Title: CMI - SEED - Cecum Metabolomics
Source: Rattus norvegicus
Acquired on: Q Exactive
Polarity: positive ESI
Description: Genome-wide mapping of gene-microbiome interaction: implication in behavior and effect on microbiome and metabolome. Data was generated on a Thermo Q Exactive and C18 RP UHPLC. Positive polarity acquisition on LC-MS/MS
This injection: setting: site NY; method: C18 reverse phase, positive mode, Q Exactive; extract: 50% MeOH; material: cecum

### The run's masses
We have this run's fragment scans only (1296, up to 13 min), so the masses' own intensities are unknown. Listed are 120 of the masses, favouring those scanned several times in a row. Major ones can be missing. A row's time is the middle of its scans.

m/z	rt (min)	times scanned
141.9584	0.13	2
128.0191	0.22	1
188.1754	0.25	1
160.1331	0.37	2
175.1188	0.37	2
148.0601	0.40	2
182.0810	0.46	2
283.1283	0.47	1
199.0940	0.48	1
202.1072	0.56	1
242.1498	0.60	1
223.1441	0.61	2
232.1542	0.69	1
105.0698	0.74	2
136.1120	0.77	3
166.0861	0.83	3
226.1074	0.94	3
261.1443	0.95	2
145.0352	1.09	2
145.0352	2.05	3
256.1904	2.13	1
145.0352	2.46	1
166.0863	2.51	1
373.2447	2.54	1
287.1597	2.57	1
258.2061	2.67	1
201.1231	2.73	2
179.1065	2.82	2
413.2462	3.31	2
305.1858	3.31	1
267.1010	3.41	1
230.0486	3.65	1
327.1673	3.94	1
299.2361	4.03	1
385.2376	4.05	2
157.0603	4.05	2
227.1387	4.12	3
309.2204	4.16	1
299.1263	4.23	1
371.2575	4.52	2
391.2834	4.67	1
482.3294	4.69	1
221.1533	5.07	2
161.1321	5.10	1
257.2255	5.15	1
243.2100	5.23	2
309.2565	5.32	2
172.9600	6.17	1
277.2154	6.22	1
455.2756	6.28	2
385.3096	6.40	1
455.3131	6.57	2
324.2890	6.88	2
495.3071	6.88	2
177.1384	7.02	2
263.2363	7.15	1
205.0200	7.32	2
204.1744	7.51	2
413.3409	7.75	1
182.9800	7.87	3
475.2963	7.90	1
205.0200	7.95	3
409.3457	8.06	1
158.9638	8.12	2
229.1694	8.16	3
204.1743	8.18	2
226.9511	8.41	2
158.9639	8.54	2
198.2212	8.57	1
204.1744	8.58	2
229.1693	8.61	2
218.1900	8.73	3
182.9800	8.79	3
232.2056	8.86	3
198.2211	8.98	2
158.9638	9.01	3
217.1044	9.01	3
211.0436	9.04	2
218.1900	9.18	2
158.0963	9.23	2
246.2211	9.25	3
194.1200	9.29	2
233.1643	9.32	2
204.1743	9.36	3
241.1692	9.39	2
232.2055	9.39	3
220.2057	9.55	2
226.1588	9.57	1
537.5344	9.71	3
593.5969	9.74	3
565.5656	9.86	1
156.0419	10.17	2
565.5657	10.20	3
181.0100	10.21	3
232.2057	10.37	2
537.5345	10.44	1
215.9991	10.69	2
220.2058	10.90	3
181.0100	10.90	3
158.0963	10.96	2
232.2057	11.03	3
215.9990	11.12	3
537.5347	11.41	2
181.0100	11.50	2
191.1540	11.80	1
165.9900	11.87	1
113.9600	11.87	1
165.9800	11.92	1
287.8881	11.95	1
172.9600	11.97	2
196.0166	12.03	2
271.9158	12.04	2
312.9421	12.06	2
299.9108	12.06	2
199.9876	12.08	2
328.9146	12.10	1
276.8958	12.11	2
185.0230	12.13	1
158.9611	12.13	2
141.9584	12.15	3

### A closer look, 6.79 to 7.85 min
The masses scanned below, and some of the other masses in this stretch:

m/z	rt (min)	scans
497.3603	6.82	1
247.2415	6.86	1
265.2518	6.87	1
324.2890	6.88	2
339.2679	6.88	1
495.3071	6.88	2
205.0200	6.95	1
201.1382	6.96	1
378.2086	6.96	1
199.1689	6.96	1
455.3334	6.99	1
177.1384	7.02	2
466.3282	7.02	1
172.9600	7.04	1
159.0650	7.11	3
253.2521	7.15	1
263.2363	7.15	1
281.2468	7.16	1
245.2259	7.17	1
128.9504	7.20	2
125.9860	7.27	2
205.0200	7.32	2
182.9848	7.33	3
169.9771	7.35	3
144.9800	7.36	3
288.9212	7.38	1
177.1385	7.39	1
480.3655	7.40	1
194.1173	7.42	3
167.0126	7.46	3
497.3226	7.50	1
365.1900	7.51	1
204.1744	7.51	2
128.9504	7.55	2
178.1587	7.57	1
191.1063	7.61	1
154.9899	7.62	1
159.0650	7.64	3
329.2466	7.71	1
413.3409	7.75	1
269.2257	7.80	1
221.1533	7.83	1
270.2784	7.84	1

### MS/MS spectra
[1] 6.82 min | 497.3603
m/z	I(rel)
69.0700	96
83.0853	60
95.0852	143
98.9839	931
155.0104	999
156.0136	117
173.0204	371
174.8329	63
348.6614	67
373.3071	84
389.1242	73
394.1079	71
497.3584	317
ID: Tentative composition C25H54O7P+. (p = 0.67).
Ranked candidates for C25H53O7P [M+H]+:
  CCCCCCCCCCCCCCCCCCCCC(O)COCC(O)COP(=O)(O)O (in silico), p=0.11
  CCCCCCCCCCCCCCCCCCCCC(O)COP(=O)(O)OCC(O)CO (in silico), p=0.03
  none of these, p=0.86
Peaks:
  m/z 69.0700 C5H9+
  m/z 83.0853 C6H11+
  m/z 95.0852 C7H11+
  m/z 98.9839 H4O4P+
  m/z 155.0104 C3H8O5P+
  m/z 173.0204 C3H10O6P+
  m/z 497.3584 precursor

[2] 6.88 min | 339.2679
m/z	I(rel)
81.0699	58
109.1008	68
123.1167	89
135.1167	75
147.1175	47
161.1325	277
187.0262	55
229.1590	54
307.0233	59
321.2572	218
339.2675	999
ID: Ion formula C24H35O+; adduct and structure open. (p = 0.94).
Peaks:
  m/z 81.0699 C6H9+
  m/z 109.1008 C8H13+
  m/z 123.1167 C9H15+
  m/z 135.1167 C10H15+
  m/z 147.1175 C11H15+ (loss of C13H20O)
  m/z 161.1325 C12H17+ (loss of C12H18O)
  m/z 229.1590 C16H21O+ (loss of C8H14)
  m/z 321.2572 C24H33+ (loss of H2O)
  m/z 339.2675 precursor

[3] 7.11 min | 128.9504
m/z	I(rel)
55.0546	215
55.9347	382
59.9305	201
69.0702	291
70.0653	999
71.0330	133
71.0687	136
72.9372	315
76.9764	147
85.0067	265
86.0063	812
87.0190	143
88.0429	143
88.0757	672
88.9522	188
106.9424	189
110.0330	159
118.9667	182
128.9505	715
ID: Likely iron adduct ion: FeC2H3NO2+. A better scan would help confirm this. (p = 0.95)

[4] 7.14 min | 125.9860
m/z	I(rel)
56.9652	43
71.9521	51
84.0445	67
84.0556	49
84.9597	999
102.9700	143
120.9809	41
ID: Likely calcium adduct ion: CaC3H4NO2+. (p = 0.65)

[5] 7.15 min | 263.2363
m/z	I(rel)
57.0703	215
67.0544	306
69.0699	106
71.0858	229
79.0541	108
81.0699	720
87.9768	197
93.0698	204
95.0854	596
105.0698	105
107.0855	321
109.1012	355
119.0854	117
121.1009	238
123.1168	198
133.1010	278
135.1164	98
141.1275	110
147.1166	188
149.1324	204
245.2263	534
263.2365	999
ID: Ion formula C18H31O+; adduct and structure open. (p = 1.00). Class: Fatty Acyls.
Peaks:
  m/z 57.0703 C4H9+
  m/z 67.0544 C5H7+ (loss of C13H24O)
  m/z 69.0699 C5H9+ (loss of C13H22O)
  m/z 71.0858 C5H11+ (loss of C13H20O)
  m/z 79.0541 C6H7+ (loss of C12H24O)
  m/z 81.0699 C6H9+ (loss of C12H22O)
  m/z 93.0698 C7H9+ (loss of C11H22O)
  m/z 95.0854 C7H11+ (loss of C11H20O)
  m/z 105.0698 C8H9+ (loss of C10H22O)
  m/z 107.0855 C8H11+ (loss of C10H20O)
  m/z 109.1012 C8H13+ (loss of C10H18O)
  m/z 119.0854 C9H11+ (loss of C9H20O)
  m/z 121.1009 C9H13+ (loss of C9H18O)
  m/z 123.1168 C9H15+ (loss of C9H16O)
  m/z 133.1010 C10H13+ (loss of C8H18O)
  m/z 135.1164 C10H15+ (loss of C8H16O)
  m/z 141.1275 C9H17O+ (loss of C9H14)
  m/z 147.1166 C11H15+ (loss of C7H16O)
  m/z 149.1324 C11H17+ (loss of C7H14O)
  m/z 245.2263 C18H29+ (loss of H2O)
  m/z 263.2365 precursor

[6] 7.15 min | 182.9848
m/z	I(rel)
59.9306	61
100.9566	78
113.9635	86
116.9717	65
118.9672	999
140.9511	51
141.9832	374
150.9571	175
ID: Likely inorganic or metal-containing ion. (p = 0.80)

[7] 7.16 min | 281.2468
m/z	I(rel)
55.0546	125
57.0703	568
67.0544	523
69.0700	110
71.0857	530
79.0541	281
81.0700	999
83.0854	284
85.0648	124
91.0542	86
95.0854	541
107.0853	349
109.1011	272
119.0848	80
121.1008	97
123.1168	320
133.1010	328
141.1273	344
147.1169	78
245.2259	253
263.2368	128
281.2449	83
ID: Ion formula C18H33O2+; adduct and structure open. (p = 1.00). Class: Fatty Acyls.
Peaks:
  m/z 55.0546 C4H7+
  m/z 57.0703 C4H9+
  m/z 67.0544 C5H7+
  m/z 69.0700 C5H9+
  m/z 71.0857 C5H11+
  m/z 79.0541 C6H7+
  m/z 81.0700 C6H9+
  m/z 83.0854 C6H11+ (loss of C12H22O2)
  m/z 85.0648 C5H9O+ (loss of C13H24O)
  m/z 91.0542 C7H7+
  m/z 95.0854 C7H11+ (loss of C11H22O2)
  m/z 107.0853 C8H11+ (loss of C10H22O2)
  m/z 109.1011 C8H13+ (loss of C10H20O2)
  m/z 119.0848 C9H11+
  m/z 121.1008 C9H13+ (loss of C9H20O2)
  m/z 123.1168 C9H15+ (loss of C9H18O2)
  m/z 133.1010 C10H13+
  m/z 141.1273 C9H17O+ (loss of C9H16O)
  m/z 147.1169 C11H15+
  m/z 245.2259 C18H29+ (loss of 2 H2O)
  m/z 263.2368 C18H31O+ (loss of H2O)
  m/z 281.2449 precursor

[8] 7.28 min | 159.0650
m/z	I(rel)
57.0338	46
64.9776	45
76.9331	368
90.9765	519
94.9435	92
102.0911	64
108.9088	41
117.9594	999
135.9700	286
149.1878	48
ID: Likely inorganic or metal-containing ion. (p = 0.80)

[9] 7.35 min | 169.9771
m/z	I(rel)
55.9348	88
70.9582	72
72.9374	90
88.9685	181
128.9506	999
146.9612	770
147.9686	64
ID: Likely inorganic or metal-containing ion. (p = 0.80)

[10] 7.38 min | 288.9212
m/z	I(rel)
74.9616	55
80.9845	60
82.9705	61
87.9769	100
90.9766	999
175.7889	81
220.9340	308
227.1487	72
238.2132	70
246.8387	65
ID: Likely inorganic or metal-containing ion. (p = 0.65)

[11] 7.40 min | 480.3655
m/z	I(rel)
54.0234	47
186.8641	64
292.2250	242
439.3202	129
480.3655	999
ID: Tentative composition C26H51NNaO5+. (p = 0.72).
Peaks:
  m/z 292.2250 C16H31NNaO2+ (loss of C10H20O3)
  m/z 480.3655 precursor

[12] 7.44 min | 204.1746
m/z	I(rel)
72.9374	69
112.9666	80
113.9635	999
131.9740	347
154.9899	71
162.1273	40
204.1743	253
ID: Tentative composition C14H22N+. This ion alone may not settle the call. Some main peaks are unassigned, so the spectrum may be mixed.

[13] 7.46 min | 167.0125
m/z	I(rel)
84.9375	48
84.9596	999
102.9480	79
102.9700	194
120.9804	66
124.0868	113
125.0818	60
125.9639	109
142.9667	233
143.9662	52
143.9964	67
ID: Likely inorganic or metal-containing ion. (p = 0.80)

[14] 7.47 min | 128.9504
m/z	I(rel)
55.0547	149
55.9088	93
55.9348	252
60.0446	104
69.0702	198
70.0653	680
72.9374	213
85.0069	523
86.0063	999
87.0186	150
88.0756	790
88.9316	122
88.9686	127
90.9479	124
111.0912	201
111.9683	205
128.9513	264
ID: Likely iron adduct ion: FeC2H3NO2+. A better scan would help confirm this. (p = 0.95)

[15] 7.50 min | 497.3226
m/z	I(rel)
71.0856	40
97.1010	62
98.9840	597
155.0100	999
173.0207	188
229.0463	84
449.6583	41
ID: [M+H]+ of LPG O-18:1, C24H49O8P. (p = 0.93).
Peaks:
  m/z 71.0856 C5H11+
  m/z 97.1010 C7H13+
  m/z 98.9840 H4O4P+
  m/z 155.0100 C3H8O5P+
  m/z 173.0207 C3H10O6P+
  m/z 229.0463 C6H14O7P+

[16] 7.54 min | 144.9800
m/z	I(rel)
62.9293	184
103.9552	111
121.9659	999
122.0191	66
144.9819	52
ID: Likely inorganic or metal-containing ion. (p = 0.80)

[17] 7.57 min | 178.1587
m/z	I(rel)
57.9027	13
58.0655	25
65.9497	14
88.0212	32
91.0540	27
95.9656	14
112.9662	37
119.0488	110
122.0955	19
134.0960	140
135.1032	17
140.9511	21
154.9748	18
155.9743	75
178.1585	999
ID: Ion C12H20N+, likely [M+H]+ of C12H19N; structure open.

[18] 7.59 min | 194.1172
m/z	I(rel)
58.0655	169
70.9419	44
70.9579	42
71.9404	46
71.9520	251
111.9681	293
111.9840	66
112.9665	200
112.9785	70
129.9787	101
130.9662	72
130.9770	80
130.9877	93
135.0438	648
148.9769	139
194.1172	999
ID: Ion C11H16NO2+, likely [M]+ of C11H16NO2; structure open.

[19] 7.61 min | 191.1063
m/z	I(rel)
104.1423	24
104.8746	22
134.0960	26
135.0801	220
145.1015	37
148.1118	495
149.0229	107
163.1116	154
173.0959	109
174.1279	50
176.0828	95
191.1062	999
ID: Ion C12H15O2+, likely [M+H]+ of C12H14O2; structure open.

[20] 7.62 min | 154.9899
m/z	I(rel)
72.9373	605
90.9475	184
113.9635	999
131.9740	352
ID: Likely inorganic or metal-containing ion. (p = 0.80)

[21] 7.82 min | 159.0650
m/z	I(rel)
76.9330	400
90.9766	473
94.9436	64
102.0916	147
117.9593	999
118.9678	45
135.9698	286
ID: Likely inorganic or metal-containing ion. A better scan would help confirm this. (p = 0.78)

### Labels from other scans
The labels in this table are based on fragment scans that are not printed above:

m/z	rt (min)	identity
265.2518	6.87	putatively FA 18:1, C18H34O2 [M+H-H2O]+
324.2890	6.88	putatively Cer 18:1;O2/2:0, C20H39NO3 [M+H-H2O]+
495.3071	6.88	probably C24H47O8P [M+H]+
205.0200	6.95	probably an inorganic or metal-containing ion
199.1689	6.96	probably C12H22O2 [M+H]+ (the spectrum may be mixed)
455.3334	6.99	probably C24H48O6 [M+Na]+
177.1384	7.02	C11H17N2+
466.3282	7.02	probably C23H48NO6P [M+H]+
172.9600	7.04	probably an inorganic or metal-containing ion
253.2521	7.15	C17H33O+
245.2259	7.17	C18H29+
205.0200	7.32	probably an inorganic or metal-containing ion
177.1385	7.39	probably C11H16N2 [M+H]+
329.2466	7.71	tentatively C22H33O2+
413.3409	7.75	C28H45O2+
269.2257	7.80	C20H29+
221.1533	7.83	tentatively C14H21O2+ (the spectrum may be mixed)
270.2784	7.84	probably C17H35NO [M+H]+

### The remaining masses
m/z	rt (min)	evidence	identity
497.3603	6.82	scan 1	tentatively C25H54O7P+
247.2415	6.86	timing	probably [M+H-2H2O]+ of the molecule that gives 265.2518 (putatively FA 18:1)
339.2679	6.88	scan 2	C24H35O+
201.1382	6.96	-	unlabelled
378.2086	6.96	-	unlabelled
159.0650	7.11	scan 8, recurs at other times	probably an inorganic or metal-containing ion (perhaps background, or a peak's tail)
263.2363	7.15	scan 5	C18H31O+
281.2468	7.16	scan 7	C18H33O2+
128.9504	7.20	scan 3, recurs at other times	probably an iron adduct ion (perhaps background, or a peak's tail)
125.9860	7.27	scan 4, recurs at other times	probably a calcium adduct ion (perhaps background, or a peak's tail)
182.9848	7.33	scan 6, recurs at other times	probably an inorganic or metal-containing ion (perhaps background, or a peak's tail)
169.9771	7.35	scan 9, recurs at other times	probably an inorganic or metal-containing ion (perhaps background, or a peak's tail)
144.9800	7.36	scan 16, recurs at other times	probably an inorganic or metal-containing ion (perhaps background, or a peak's tail)
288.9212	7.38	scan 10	probably an inorganic or metal-containing ion
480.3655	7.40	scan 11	tentatively C26H51NNaO5+
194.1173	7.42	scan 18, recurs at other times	probably C11H16NO2 [M]+ (perhaps background, or a peak's tail)
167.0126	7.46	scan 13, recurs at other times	probably an inorganic or metal-containing ion (perhaps background, or a peak's tail)
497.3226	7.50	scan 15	LPG O-18:1, C24H49O8P [M+H]+
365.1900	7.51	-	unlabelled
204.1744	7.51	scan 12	tentatively C14H22N+ (the spectrum may be mixed)
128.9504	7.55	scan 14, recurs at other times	probably an iron adduct ion (perhaps background, or a peak's tail)
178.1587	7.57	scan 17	probably C12H19N [M+H]+
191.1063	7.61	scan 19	probably C12H14O2 [M+H]+
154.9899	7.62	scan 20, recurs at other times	probably an inorganic or metal-containing ion (perhaps background, or a peak's tail)
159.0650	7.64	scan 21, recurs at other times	probably an inorganic or metal-containing ion (perhaps background, or a peak's tail)

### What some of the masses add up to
- At 6.87 min, 2 masses probably come from one molecule, putatively FA 18:1 (C18H34O2): 265.2518 [M+H-H2O]+ and 247.2415 [M+H-2H2O]+.